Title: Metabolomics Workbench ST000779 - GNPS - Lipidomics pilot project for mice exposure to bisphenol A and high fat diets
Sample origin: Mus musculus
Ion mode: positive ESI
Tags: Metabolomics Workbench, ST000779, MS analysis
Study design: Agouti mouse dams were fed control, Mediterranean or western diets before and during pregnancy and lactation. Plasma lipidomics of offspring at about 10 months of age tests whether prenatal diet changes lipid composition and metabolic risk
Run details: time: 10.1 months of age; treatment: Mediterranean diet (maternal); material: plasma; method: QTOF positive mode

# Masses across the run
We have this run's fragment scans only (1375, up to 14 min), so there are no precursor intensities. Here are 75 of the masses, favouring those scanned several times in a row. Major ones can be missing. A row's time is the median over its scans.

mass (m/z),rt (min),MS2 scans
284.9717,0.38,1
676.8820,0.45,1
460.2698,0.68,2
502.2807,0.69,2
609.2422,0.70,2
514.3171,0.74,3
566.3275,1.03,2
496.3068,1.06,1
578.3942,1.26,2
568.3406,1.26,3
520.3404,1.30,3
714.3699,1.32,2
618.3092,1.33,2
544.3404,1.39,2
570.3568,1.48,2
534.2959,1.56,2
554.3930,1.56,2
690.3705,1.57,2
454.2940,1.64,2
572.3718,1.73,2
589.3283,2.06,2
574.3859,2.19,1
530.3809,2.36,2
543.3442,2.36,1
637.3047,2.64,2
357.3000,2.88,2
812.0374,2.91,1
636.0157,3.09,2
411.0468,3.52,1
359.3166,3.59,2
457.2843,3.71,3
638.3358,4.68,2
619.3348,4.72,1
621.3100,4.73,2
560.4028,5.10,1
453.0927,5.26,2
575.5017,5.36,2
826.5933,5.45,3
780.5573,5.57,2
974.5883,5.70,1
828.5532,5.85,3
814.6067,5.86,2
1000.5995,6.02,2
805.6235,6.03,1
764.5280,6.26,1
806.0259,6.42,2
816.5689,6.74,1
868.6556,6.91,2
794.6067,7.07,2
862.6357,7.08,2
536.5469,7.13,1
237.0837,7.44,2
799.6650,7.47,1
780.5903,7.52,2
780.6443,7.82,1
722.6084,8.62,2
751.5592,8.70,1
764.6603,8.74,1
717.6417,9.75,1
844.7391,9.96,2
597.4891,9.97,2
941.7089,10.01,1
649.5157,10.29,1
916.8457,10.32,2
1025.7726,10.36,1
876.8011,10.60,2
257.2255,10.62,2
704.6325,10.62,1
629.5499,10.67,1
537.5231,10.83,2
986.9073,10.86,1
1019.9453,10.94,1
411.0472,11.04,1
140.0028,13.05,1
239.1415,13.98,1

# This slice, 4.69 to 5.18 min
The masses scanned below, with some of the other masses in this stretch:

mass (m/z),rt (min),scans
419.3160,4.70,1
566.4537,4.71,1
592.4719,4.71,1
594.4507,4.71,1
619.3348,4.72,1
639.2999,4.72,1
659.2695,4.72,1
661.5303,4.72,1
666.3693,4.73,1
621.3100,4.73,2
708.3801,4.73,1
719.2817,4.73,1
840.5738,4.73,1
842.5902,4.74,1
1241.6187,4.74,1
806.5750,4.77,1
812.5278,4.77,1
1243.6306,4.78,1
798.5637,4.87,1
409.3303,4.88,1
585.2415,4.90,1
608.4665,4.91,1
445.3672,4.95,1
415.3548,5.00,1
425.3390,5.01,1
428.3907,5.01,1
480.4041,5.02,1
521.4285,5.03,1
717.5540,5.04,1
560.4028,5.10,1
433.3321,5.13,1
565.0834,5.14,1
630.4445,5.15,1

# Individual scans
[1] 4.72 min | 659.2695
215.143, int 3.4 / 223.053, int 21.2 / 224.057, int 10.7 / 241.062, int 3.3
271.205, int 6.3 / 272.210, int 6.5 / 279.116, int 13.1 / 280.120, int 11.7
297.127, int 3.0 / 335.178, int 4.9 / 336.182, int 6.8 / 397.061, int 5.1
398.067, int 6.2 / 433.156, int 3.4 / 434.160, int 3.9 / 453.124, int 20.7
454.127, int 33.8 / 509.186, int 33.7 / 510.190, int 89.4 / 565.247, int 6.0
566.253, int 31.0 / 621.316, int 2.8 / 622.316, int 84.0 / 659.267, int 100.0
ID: Tentative composition C33H50KO7P2+.

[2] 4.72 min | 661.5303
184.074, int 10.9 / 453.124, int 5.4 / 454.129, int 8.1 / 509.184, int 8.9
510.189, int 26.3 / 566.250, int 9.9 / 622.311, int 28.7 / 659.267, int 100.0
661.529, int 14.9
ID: The ion is C36H74N2O6P+. Some main peaks are unassigned, so the spectrum may be mixed.

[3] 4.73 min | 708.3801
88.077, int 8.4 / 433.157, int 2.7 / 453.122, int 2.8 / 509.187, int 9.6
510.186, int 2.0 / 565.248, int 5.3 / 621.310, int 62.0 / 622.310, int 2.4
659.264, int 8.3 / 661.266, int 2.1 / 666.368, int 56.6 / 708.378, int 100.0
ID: Candidate ion formulas, none certain: C33H58NO15+ 0.25. Mass differences fit C2H2O to 666.368.

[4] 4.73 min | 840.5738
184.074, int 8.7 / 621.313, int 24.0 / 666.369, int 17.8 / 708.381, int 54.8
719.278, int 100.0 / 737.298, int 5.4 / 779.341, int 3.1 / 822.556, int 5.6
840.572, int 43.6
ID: Tentative composition C46H83NO10P+. Some main peaks are unassigned, so the spectrum may be mixed.

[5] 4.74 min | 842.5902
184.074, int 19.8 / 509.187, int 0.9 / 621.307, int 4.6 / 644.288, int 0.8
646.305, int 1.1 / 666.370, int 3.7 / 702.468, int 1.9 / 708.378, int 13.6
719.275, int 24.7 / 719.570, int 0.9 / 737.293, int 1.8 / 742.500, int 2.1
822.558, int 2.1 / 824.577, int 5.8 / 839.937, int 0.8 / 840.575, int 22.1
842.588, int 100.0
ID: Tentative composition C46H85NO10P+.

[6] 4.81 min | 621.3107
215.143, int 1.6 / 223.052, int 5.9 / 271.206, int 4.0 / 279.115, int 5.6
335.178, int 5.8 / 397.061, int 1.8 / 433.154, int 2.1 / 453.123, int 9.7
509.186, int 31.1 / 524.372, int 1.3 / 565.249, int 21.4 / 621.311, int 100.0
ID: Likely formula C33H50O7P2 ([M+H]+, ion C33H51O7P2+). Likely class: Benzene and substituted derivatives.
Fragment ions: 215.143 C15H19O+ | 223.052 C11H12O3P+ | 271.206 C19H27O+ | 279.115 C15H20O3P+ | 397.061 C17H19O7P2+ | 433.154 C19H31O7P2+ | 453.123 C21H27O7P2+ | 509.186 C25H35O7P2+ | 565.249 C29H43O7P2+ | 621.311 precursor

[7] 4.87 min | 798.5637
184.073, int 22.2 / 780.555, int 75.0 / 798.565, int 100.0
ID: Likely the lipid PC 36:4;O (C44H80NO9P, [M+H]+).
Fragment ions: 184.073 C5H15NO4P+ | 780.555 C44H79NO8P+ | 798.565 precursor

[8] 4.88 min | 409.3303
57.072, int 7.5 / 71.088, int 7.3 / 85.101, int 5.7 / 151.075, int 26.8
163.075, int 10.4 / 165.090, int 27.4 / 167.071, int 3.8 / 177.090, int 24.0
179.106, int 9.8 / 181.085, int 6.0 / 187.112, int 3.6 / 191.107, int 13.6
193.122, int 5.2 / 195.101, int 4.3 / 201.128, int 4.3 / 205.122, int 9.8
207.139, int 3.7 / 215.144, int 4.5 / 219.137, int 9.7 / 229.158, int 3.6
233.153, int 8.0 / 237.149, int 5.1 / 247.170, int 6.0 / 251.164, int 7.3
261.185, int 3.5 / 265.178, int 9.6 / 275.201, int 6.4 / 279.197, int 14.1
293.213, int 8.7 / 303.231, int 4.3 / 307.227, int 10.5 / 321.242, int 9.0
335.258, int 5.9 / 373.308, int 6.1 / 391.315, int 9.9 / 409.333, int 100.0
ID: Mass differences fit 2 H2O to 373.308. Fragments with one fitting formula: 85.101 C6H13+.

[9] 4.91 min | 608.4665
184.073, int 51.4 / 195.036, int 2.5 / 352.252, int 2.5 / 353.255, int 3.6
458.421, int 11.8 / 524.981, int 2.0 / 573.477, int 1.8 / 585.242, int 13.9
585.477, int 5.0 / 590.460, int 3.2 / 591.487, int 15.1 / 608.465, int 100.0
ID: Likely formula C32H66NO7P ([M+H]+, ion C32H67NO7P+). Likely class: Glycerophospholipids.
Fragment ions: 184.073 C5H15NO4P+ | 458.421 C27H56NO4+ | 590.460 C32H65NO6P+ | 608.465 precursor

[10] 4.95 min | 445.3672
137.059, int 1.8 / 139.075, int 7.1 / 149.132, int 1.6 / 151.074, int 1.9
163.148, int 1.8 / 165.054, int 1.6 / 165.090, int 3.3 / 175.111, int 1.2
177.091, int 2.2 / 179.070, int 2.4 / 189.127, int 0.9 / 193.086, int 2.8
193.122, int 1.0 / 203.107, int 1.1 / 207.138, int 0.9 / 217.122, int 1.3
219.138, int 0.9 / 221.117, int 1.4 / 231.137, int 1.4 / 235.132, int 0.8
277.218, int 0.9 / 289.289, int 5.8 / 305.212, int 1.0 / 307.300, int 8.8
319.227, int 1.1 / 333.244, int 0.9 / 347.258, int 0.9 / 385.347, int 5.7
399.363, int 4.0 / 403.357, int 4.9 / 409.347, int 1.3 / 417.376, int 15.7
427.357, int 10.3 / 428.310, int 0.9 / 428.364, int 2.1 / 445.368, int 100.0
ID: The ion is C29H49O3+.
Fragment ions: 137.059 C8H9O2+ | 139.075 C8H11O2+ | 149.132 C11H17+ | 163.148 C12H19+ | 165.054 C9H9O3+ | 165.090 C10H13O2+ | 175.111 C12H15O+ | 177.091 C11H13O2+ | 179.070 C10H11O3+ | 189.127 C13H17O+ | 193.086 C11H13O3+ | 193.122 C12H17O2+ | 203.107 C13H15O2+ | 207.138 C13H19O2+ | 217.122 C14H17O2+ | 219.138 C14H19O2+ | 221.117 C13H17O3+ | 231.137 C15H19O2+ | 235.132 C14H19O3+ | 277.218 C18H29O2+ | 289.289 C21H37+ | 305.212 C19H29O3+ | 307.300 C21H39O+ | 319.227 C20H31O3+ | 333.244 C21H33O3+ | 347.258 C22H35O3+ | 385.347 C27H45O+ | 399.363 C28H47O+ | 403.357 C27H47O2+ | 409.347 C29H45O+ | 417.376 C28H49O2+ | 427.357 C29H47O2+ | 428.364 C29H48O2+• | 445.368 precursor

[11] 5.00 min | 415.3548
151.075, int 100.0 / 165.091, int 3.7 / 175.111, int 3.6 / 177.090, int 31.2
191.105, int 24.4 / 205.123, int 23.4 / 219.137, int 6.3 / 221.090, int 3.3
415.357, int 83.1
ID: The ion is C28H47O2+.
Fragment ions: 151.075 C9H11O2+ | 177.090 C11H13O2+ | 205.123 C13H17O2+ | 219.137 C14H19O2+ | 415.357 precursor
Structure candidates for C28H46O2 [M+H]+, most likely first: CC(C)=CCCC(C)CCCC(C)CCCC1(C)CCc2cc(O)c(C)c(C)c2O1 15% | CC(C)=CCCC(C)CCCC(C)CCCC1(C)CCc2c(C)c(O)cc(C)c2O1 7% | none of these 78%

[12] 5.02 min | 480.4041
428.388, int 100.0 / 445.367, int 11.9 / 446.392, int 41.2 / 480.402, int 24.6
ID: Tentative composition C29H54NO4+.

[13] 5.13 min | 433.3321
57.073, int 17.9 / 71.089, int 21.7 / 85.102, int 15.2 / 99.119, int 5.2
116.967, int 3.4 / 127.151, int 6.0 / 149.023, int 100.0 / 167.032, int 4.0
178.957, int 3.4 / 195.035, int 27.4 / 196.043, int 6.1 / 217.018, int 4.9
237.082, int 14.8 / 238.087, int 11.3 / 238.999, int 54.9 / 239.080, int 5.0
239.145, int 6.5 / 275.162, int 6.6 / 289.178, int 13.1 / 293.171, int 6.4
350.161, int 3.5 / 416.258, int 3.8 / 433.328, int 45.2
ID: Tentative composition C27H45O4+. This scan alone may not settle the call.

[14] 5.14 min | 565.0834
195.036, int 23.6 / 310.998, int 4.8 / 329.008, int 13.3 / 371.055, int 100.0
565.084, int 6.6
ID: Candidate ion formulas, none certain: C16H27N2O16P2+ 0.18.

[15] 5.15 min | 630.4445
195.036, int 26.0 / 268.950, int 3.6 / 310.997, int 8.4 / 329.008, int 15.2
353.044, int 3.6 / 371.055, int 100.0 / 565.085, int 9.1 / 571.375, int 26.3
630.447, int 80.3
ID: Tentative composition C32H66NNaO7P+. This scan alone may not settle the call.

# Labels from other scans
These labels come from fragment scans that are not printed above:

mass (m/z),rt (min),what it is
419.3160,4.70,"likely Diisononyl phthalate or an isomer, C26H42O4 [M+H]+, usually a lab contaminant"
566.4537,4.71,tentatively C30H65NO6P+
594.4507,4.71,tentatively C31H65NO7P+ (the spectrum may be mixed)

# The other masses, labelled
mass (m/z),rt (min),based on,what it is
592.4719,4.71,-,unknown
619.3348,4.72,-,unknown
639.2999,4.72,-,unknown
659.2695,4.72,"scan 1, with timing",probably [M+K]+ of the molecule that gives 621.3100 (C33H50O7P2)
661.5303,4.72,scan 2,probably C36H74N2O6P+ (the spectrum may be mixed)
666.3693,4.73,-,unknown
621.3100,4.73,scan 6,probably C33H50O7P2 [M+H]+
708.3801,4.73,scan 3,unknown
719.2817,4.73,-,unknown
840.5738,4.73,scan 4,tentatively C46H83NO10P+ (the spectrum may be mixed)
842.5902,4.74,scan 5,tentatively C46H85NO10P+
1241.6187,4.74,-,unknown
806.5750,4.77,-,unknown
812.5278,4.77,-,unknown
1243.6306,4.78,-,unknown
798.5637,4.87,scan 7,"likely PC 36:4;O, C44H80NO9P [M+H]+"
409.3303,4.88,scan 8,unknown
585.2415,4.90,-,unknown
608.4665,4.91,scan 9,probably C32H66NO7P [M+H]+
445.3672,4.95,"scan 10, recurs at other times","C29H49O3+ (perhaps background, or a peak's tail)"
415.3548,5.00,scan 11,C28H47O2+
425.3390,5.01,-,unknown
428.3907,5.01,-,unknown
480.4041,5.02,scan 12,tentatively C29H54NO4+
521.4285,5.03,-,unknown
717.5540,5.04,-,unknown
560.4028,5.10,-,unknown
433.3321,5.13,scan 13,tentatively C27H45O4+
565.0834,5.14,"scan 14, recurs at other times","unknown (perhaps background, or a peak's tail)"
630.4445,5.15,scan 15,tentatively C32H66NNaO7P+

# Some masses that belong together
- At 4.73 min, 2 masses probably come from one molecule, C33H50O7P2: 621.3100 [M+H]+ and 659.2695 [M+K]+.